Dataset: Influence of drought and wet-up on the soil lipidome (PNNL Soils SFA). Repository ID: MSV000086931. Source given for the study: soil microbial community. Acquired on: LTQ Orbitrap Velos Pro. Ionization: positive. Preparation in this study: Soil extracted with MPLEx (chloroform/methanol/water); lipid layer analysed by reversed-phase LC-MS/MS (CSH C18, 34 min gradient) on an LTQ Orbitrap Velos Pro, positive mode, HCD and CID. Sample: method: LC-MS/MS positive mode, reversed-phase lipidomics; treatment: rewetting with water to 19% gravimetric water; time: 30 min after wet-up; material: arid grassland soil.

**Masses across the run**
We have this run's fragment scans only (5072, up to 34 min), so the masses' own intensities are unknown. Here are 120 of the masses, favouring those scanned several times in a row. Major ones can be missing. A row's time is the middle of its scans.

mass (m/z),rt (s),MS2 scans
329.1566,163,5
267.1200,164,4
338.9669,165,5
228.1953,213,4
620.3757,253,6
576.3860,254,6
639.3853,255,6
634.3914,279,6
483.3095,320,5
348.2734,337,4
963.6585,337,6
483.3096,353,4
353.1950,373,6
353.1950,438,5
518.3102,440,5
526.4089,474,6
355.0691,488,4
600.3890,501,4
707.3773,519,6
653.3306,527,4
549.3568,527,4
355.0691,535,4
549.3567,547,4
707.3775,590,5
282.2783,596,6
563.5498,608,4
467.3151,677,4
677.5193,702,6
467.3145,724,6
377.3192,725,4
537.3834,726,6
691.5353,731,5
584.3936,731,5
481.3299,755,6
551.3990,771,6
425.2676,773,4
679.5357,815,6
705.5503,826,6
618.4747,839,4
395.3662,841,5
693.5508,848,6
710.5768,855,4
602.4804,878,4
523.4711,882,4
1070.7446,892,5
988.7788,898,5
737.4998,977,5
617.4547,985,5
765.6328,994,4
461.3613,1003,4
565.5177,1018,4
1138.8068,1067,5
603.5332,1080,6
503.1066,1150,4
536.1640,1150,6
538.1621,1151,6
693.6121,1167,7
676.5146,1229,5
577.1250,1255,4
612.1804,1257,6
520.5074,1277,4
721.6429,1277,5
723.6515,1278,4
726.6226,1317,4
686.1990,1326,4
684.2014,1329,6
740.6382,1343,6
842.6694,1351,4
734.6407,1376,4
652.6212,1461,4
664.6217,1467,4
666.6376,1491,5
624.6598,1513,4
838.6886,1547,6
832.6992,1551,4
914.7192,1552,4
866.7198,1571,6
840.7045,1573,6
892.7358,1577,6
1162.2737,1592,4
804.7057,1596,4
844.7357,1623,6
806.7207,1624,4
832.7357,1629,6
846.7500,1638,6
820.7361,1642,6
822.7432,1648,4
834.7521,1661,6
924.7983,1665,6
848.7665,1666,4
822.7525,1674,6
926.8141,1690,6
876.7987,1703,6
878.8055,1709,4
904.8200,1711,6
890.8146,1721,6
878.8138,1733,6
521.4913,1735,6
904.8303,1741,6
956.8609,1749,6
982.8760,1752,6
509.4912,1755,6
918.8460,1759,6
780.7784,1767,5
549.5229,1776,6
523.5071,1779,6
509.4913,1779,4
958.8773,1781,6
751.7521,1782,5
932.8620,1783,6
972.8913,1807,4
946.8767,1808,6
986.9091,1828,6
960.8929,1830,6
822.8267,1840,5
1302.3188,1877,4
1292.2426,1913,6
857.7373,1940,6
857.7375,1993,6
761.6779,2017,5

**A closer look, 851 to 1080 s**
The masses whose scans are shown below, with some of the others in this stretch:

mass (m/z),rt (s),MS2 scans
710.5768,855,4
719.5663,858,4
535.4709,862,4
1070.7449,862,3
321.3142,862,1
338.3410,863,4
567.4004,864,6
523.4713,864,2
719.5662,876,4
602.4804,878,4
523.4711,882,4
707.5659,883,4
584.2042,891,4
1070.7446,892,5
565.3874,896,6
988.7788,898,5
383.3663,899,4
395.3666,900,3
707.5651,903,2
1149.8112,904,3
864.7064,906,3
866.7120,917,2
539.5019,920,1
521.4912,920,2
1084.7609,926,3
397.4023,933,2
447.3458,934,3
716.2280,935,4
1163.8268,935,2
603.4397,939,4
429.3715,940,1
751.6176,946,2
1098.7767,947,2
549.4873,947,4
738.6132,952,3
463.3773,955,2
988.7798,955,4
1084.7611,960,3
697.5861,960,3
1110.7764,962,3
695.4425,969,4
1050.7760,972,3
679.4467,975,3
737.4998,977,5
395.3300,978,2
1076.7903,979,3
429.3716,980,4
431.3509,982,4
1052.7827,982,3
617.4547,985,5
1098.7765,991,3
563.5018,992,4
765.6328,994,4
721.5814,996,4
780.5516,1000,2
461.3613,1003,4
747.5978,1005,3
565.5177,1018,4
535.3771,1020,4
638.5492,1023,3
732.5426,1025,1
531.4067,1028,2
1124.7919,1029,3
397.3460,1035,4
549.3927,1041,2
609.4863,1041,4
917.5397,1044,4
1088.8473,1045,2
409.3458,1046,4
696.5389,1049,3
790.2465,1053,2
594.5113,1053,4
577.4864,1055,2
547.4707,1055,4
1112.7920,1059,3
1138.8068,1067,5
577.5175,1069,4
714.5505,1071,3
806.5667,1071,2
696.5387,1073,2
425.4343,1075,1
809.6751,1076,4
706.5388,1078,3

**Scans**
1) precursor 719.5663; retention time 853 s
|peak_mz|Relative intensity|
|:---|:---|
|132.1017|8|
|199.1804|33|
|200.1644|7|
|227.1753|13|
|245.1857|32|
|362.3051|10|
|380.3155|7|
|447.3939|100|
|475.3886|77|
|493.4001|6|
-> By mass alone: 132.1017 C6H14NO2+. Tentative formulas, best first: C39H80N2O7P+, score 0.40. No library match.

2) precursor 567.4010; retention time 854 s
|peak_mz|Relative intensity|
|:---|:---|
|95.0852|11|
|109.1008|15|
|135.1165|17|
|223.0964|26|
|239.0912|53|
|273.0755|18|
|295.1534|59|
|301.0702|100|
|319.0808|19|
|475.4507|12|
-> By mass alone: 135.1165 C10H15+, 109.1008 C8H13+, 95.0852 C7H11+. Formula: undetermined. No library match.

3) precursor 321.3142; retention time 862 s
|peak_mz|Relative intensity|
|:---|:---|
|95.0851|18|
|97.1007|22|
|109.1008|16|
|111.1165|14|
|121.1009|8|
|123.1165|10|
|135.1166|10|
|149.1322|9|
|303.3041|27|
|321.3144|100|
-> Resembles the [M+H-H2O]+ spectrum of Lactobacillic acid (CCCCCCC1CC1CCCCCCCCCC(=O)O, m/z 279.2682); the precursor differs by +C3H6. (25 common, 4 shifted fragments) Ion formula C22H41O+.
Fragment ions: m/z 95.0851 C7H11+; m/z 97.1007 C7H13+; m/z 109.1008 C8H13+; m/z 111.1165 C8H15+; m/z 121.1009 C9H13+; m/z 123.1165 C9H15+; m/z 135.1166 C10H15+; m/z 149.1322 C11H17+; m/z 303.3041 C22H39+ loss of H2O; m/z 321.3144 precursor

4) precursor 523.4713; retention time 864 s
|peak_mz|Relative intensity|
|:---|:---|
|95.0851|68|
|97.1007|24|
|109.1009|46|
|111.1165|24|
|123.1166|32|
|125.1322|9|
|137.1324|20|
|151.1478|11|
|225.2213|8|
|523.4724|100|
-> Ion formula C33H63O4+; adduct and structure open.
Fragment ions: m/z 95.0851 C7H11+; m/z 97.1007 C7H13+; m/z 109.1009 C8H13+; m/z 111.1165 C8H15+; m/z 123.1166 C9H15+; m/z 125.1322 C9H17+; m/z 137.1324 C10H17+; m/z 151.1478 C11H19+; m/z 225.2213 C15H29O+; m/z 523.4724 precursor

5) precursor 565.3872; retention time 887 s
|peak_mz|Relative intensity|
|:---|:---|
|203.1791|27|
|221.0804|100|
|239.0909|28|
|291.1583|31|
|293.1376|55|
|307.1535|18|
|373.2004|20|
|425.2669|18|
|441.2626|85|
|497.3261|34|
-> Tentative composition C36H53O5+.
Fragment ions: m/z 203.1791 C15H23+; m/z 221.0804 C12H13O4+; m/z 239.0909 C12H15O5+; m/z 291.1583 C17H23O4+; m/z 293.1376 C16H21O5+; m/z 307.1535 C17H23O5+; m/z 373.2004 C22H29O5+; m/z 425.2669 C27H37O4+; m/z 441.2626 C27H37O5+; m/z 497.3261 C31H45O5+ loss of C5H8

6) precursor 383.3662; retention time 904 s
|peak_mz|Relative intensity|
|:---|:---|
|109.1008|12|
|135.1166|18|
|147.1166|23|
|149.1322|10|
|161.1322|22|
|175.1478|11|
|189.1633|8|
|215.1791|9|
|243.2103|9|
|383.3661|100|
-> Ion formula C28H47+; adduct and structure open.
Candidates, with the chance of each: Campesterol, CC(C)C(C)CCC(C)C1CCC2C3CC=C4CC(O)CCC4(C)C3CCC12C as [M+H-H2O]+ (26%); 6alpha-hydroxycampestanol, CC(C)C(C)CCC(C)C1CCC2C3CC(O)C4CC(O)CCC4(C)C3CCC12C as [M+H-2H2O]+ (4%); not listed (70%)
Fragment ions: m/z 109.1008 C8H13+; m/z 135.1166 C10H15+; m/z 147.1166 C11H15+; m/z 149.1322 C11H17+; m/z 161.1322 C12H17+; m/z 175.1478 C13H19+; m/z 189.1633 C14H21+; m/z 215.1791 C16H23+; m/z 243.2103 C18H27+; m/z 383.3661 precursor

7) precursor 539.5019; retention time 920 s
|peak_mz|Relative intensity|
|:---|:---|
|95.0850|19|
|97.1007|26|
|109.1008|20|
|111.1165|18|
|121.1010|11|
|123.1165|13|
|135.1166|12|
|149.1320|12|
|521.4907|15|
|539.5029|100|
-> Ion formula C34H67O4+; adduct and structure open.
Fragment ions: m/z 95.0850 C7H11+; m/z 97.1007 C7H13+; m/z 109.1008 C8H13+; m/z 111.1165 C8H15+; m/z 121.1010 C9H13+; m/z 123.1165 C9H15+; m/z 135.1166 C10H15+; m/z 149.1320 C11H17+; m/z 521.4907 C34H65O3+ loss of H2O; m/z 539.5029 precursor

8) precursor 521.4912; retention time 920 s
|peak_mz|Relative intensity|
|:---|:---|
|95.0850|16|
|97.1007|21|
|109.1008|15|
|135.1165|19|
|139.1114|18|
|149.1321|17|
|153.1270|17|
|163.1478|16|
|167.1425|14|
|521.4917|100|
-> Ion formula C34H65O3+; adduct and structure open. Another ion of the same compound would help confirm this.
Fragment ions: m/z 95.0850 C7H11+; m/z 97.1007 C7H13+; m/z 109.1008 C8H13+; m/z 135.1165 C10H15+; m/z 139.1114 C9H15O+; m/z 149.1321 C11H17+; m/z 153.1270 C10H17O+; m/z 163.1478 C12H19+; m/z 167.1425 C11H19O+; m/z 521.4917 precursor

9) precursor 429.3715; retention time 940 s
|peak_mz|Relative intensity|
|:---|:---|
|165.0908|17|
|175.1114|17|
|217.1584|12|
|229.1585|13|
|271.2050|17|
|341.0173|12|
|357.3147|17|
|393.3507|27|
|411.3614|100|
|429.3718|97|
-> Ion C29H49O2+, likely [M+H]+ of C29H48O2; structure open.
Candidates for C29H48O2 [M+H]+, with the chance of each: CCC(CCC(C)C1CCC2C3C(=O)C=C4CC(O)CCC4(C)C3CCC12C)C(C)C (12%); CCC(CCC(C)C1CCC2C3C(C=O)=C4CC(O)CCC4(C)C3CCC12C)C(C)C (8%); Stigmastane-3,6-dione, CCC(CCC(C)C1CCC2C3CC(=O)C4CC(=O)CCC4(C)C3CCC12C)C(C)C (4%); not listed (76%)
Fragment ions: m/z 165.0908 C10H13O2+; m/z 175.1114 C12H15O+; m/z 217.1584 C15H21O+; m/z 229.1585 C16H21O+; m/z 271.2050 C19H27O+; m/z 357.3147 C25H41O+ loss of C4H8O; m/z 393.3507 C29H45+ loss of 2 H2O; m/z 411.3614 C29H47O+ loss of H2O; m/z 429.3718 precursor

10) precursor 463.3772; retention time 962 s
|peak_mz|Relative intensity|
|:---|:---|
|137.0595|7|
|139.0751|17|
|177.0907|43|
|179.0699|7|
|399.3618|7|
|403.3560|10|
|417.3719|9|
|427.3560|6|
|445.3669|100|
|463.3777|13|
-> Ion C29H51O4+, likely [M+H]+ of C29H50O4; structure open.
Candidates for C29H50O4 [M+H]+, with the chance of each: CC1=C(C)C(=O)C2(CCC(C)(O)CCCC(C)CCCC(C)CCCC(C)C)OC2(C)C1=O (12%); Alpha-Tocospiro A, CC(=O)C1(O)C(C)=C(C)C(=O)C12CCC(C)(CCCC(C)CCCC(C)CCCC(C)C)O2 (11%); CC1=C(CCC(C)(O)CCCC(C)CCCC(C)CCCC(C)C)C(=O)C2(C)OC2(C)C1=O (11%); CC(=O)C12OC(C)(CCCC(C)CCCC(C)CCCC(C)C)CCC1(O)C(=O)C(C)=C2C (5%); CC1=C2CCC(C)(CCCC(C)CCCC(C)CCCC(C)C)OC23OC3(C)C(C)(O)C1=O (3%); not listed (58%)
Fragment ions: m/z 137.0595 C8H9O2+; m/z 139.0751 C8H11O2+; m/z 177.0907 C11H13O2+; m/z 179.0699 C10H11O3+; m/z 399.3618 C28H47O+ loss of CH2O2 + H2O; m/z 403.3560 C27H47O2+ loss of C2H4O2; m/z 417.3719 C28H49O2+ loss of CH2O2; m/z 427.3560 C29H47O2+ loss of 2 H2O; m/z 445.3669 C29H49O3+ loss of H2O; m/z 463.3777 precursor

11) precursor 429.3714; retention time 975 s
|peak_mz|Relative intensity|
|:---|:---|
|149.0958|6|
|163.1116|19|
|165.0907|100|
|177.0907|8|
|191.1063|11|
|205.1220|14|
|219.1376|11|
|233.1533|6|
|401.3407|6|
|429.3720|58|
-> Ion formula C29H49O2+; adduct and structure open.
Fragment ions: m/z 149.0958 C10H13O+; m/z 163.1116 C11H15O+; m/z 165.0907 C10H13O2+; m/z 177.0907 C11H13O2+; m/z 191.1063 C12H15O2+; m/z 205.1220 C13H17O2+; m/z 219.1376 C14H19O2+; m/z 233.1533 C15H21O2+; m/z 401.3407 C27H45O2+ loss of C2H4; m/z 429.3720 precursor

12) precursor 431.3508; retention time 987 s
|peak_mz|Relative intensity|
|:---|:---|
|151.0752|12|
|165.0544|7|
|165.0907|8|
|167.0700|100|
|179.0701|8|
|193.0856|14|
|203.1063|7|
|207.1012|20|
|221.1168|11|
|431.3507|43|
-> Ion formula C28H47O3+; adduct and structure open.
Fragment ions: m/z 151.0752 C9H11O2+; m/z 165.0544 C9H9O3+; m/z 165.0907 C10H13O2+; m/z 167.0700 C9H11O3+; m/z 179.0701 C10H11O3+; m/z 193.0856 C11H13O3+; m/z 203.1063 C13H15O2+; m/z 207.1012 C12H15O3+; m/z 221.1168 C13H17O3+; m/z 431.3507 precursor

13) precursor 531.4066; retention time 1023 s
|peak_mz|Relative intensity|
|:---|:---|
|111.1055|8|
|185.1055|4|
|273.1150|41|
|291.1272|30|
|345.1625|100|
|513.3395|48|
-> Tentative composition C30H59O5S+. A better scan would help confirm this. Some main peaks are unassigned, so the spectrum may be mixed.

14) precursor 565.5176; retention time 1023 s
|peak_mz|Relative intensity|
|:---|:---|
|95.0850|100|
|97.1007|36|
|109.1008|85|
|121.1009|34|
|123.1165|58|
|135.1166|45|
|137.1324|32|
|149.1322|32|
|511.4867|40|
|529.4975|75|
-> Ion formula C36H69O4+; adduct and structure open. Likely class: Fatty Acyls.
Fragment ions: m/z 95.0850 C7H11+; m/z 97.1007 C7H13+; m/z 109.1008 C8H13+; m/z 121.1009 C9H13+; m/z 123.1165 C9H15+; m/z 135.1166 C10H15+; m/z 137.1324 C10H17+; m/z 149.1322 C11H17+; m/z 511.4867 C36H63O+ loss of 3 H2O; m/z 529.4975 C36H65O2+ loss of 2 H2O

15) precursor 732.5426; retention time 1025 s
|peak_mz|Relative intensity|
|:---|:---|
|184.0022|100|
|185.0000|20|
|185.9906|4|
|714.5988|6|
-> Tentative composition C40H77NO8P+. The selected precursor is its M+2 isotope peak.

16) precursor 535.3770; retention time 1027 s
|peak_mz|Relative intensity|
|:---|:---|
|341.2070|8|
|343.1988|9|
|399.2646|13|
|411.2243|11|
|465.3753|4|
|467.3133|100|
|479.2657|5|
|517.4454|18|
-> Tentative composition C35H51O4+. Likely class: Prenol lipids. A better scan would help confirm this.
Fragment ions: m/z 467.3133 C30H43O4+ loss of C5H8

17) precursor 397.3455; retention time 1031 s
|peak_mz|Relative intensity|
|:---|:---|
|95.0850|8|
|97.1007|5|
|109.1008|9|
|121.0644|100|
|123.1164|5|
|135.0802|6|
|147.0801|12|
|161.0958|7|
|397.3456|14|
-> Tentative composition C28H45O+.
Fragment ions: m/z 95.0850 C7H11+; m/z 97.1007 C7H13+; m/z 109.1008 C8H13+; m/z 121.0644 C8H9O+; m/z 123.1164 C9H15+; m/z 135.0802 C9H11O+; m/z 147.0801 C10H11O+; m/z 161.0958 C11H13O+; m/z 397.3456 precursor

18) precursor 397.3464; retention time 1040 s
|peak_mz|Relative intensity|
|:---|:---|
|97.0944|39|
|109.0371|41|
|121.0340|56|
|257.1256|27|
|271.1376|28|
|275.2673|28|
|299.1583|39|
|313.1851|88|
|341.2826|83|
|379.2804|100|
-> Tentative composition C28H45O+. A better scan would help confirm this. Some main peaks are unassigned, so the spectrum may be mixed.

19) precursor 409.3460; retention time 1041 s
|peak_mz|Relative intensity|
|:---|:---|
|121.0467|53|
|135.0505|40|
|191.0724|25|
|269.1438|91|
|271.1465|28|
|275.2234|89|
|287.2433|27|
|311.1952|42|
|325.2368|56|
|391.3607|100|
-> Ion formula C29H45O+; adduct and structure open. A better scan would help confirm this. Some main peaks are unassigned, so the spectrum may be mixed.

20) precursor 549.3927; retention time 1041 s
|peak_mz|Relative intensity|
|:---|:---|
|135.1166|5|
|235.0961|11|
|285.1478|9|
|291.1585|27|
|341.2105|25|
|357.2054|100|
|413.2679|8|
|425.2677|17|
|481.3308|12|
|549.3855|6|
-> Tentative composition C36H53O4+.
Fragment ions: m/z 135.1166 C10H15+; m/z 235.0961 C13H15O4+; m/z 285.1478 C18H21O3+; m/z 291.1585 C17H23O4+; m/z 341.2105 C22H29O3+; m/z 357.2054 C22H29O4+; m/z 413.2679 C26H37O4+; m/z 425.2677 C27H37O4+; m/z 481.3308 C31H45O4+ loss of C5H8

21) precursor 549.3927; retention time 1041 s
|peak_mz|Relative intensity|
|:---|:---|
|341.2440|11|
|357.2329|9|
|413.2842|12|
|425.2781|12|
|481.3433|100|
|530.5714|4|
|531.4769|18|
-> Tentative composition C36H53O4+. A better scan would help confirm this.
Fragment ions: m/z 481.3433 C35H45O+

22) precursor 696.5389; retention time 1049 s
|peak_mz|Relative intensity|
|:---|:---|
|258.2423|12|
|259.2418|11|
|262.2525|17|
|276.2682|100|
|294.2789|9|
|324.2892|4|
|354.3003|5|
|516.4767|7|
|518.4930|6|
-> A weak lead: HexCer 34:3;O2, C40H73NO8, [M+H]+.
Fragment ions: m/z 258.2423 C15H32NO2+; m/z 259.2418 C19H31+; m/z 262.2525 C18H32N+; m/z 276.2682 C19H34N+; m/z 294.2789 C19H36NO+; m/z 324.2892 C20H38NO2+; m/z 354.3003 C21H40NO3+; m/z 516.4767 C34H62NO2+; m/z 518.4930 C34H64NO2+

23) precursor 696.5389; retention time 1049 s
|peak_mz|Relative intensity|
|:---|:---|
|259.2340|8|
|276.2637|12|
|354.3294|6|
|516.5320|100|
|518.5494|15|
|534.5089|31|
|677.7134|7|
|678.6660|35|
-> Reads as inorganic or metal-containing ion.

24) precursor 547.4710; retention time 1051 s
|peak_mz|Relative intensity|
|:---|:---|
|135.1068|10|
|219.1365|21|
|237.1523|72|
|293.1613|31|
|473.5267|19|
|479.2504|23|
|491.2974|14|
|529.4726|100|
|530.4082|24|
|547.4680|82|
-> Tentative composition C35H63O4+. A better scan would help confirm this. Some main peaks are unassigned, so the spectrum may be mixed.

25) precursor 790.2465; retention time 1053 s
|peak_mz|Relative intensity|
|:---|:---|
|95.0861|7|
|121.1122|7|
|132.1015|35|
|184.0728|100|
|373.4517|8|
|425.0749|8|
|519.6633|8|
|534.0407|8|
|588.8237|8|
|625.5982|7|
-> By mass alone: 132.1015 C6H14NO2+. Formula: undetermined. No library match.

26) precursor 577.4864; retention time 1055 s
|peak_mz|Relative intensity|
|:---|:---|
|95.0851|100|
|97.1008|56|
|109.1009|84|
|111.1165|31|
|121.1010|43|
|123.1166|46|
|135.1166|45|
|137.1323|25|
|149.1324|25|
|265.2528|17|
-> By mass alone: 149.1324 C11H17+, 137.1323 C10H17+, 135.1166 C10H15+, 123.1166 C9H15+, 121.1010 C9H13+, 111.1165 C8H15+, 109.1009 C8H13+, 97.1008 C7H13+, 95.0851 C7H11+. Formula: undetermined. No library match.

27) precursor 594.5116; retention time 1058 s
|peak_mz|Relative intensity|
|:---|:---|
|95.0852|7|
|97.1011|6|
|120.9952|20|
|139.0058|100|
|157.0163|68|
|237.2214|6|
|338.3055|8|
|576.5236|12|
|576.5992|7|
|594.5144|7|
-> Reads as inorganic or metal-containing ion. A better scan would help confirm this.

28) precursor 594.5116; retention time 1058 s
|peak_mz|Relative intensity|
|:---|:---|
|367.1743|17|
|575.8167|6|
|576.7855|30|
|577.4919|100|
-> Reads as inorganic or metal-containing ion. A better scan would help confirm this.

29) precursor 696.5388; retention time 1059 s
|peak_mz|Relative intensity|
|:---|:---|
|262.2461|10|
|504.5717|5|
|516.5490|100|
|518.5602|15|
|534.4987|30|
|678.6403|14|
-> Likely the lipid HexCer 34:2;O3 (C40H75NO9, [M+H-H2O]+).
Fragment ions: m/z 516.5490 C36H70N+

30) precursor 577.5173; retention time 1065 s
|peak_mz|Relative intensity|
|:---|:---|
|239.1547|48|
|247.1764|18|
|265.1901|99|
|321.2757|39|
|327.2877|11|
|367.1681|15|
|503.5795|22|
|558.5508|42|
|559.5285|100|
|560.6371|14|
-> Tentative composition C37H69O4+. A better scan would help confirm this.

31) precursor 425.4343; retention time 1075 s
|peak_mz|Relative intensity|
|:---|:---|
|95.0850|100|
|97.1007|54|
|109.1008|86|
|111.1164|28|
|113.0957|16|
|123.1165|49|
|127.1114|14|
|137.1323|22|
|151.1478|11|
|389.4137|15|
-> Ion C28H57O2+, likely [M+H]+ of C28H56O2; structure open.
Fragment ions: m/z 95.0850 C7H11+; m/z 97.1007 C7H13+; m/z 109.1008 C8H13+; m/z 111.1164 C8H15+; m/z 113.0957 C7H13O+; m/z 123.1165 C9H15+; m/z 127.1114 C8H15O+; m/z 137.1323 C10H17+; m/z 151.1478 C11H19+; m/z 389.4137 C28H53+ loss of 2 H2O

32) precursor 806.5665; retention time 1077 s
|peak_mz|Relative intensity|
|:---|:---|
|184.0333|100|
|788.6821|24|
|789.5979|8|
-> Tentative composition C46H81NO8P+.

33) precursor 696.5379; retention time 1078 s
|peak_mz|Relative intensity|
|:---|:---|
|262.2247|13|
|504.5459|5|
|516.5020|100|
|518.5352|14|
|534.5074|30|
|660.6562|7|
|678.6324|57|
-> Reads as inorganic or metal-containing ion.

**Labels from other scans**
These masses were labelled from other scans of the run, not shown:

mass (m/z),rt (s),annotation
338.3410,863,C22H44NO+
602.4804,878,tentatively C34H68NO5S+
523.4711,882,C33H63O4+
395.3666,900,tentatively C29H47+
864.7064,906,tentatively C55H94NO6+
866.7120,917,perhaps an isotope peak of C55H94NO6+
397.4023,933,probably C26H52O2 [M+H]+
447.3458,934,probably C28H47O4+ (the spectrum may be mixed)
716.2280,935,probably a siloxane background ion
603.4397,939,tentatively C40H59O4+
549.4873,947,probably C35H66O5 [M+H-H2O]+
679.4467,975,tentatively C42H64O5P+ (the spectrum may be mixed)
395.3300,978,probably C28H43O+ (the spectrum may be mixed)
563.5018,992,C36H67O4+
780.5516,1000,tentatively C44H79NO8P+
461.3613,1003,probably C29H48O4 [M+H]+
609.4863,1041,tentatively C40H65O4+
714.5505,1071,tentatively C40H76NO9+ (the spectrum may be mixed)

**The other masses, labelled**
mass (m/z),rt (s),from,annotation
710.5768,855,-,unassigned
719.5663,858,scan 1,unassigned
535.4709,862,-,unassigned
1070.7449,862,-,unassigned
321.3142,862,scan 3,C22H41O+
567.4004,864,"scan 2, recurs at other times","unassigned (perhaps background, or a peak's tail)"
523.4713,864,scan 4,C33H63O4+
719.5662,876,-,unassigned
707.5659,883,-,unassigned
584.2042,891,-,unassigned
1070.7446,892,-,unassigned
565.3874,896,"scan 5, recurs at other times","tentatively C36H53O5+ (perhaps background, or a peak's tail)"
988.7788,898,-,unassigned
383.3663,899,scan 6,C28H47+
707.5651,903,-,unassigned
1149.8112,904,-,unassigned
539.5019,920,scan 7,C34H67O4+
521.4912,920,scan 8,probably C34H65O3+
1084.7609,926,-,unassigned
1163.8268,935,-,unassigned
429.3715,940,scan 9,probably C29H48O2 [M+H]+
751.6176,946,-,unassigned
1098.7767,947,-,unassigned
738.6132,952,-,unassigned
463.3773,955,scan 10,probably C29H50O4 [M+H]+
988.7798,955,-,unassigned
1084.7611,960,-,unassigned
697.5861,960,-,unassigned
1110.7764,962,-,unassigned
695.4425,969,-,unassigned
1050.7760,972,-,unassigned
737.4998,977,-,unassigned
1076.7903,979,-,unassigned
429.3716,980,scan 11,C29H49O2+
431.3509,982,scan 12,C28H47O3+
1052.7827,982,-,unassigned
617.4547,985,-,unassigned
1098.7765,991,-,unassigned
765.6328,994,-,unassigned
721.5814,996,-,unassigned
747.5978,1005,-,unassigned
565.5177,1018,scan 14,C36H69O4+
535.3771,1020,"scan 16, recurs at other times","tentatively C35H51O4+ (perhaps background, or a peak's tail)"
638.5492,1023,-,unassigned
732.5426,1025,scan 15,perhaps an isotope peak of C40H77NO8P+
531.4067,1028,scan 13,tentatively C30H59O5S+ (the spectrum may be mixed)
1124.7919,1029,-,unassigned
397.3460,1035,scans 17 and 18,tentatively C28H45O+
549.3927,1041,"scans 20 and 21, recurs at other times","tentatively C36H53O4+ (perhaps background, or a peak's tail)"
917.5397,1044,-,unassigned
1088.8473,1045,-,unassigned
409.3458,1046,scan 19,probably C29H45O+ (the spectrum may be mixed)
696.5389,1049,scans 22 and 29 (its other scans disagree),"likely HexCer 34:2;O3, C40H75NO9 [M+H-H2O]+"
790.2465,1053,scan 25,unassigned
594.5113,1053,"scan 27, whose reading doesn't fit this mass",unassigned
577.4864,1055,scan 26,unassigned
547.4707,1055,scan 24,tentatively C35H63O4+ (the spectrum may be mixed)
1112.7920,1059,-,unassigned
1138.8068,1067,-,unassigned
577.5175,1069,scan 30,tentatively C37H69O4+
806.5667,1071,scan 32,tentatively C46H81NO8P+
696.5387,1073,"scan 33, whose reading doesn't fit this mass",unassigned
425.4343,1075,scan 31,probably C28H56O2 [M+H]+
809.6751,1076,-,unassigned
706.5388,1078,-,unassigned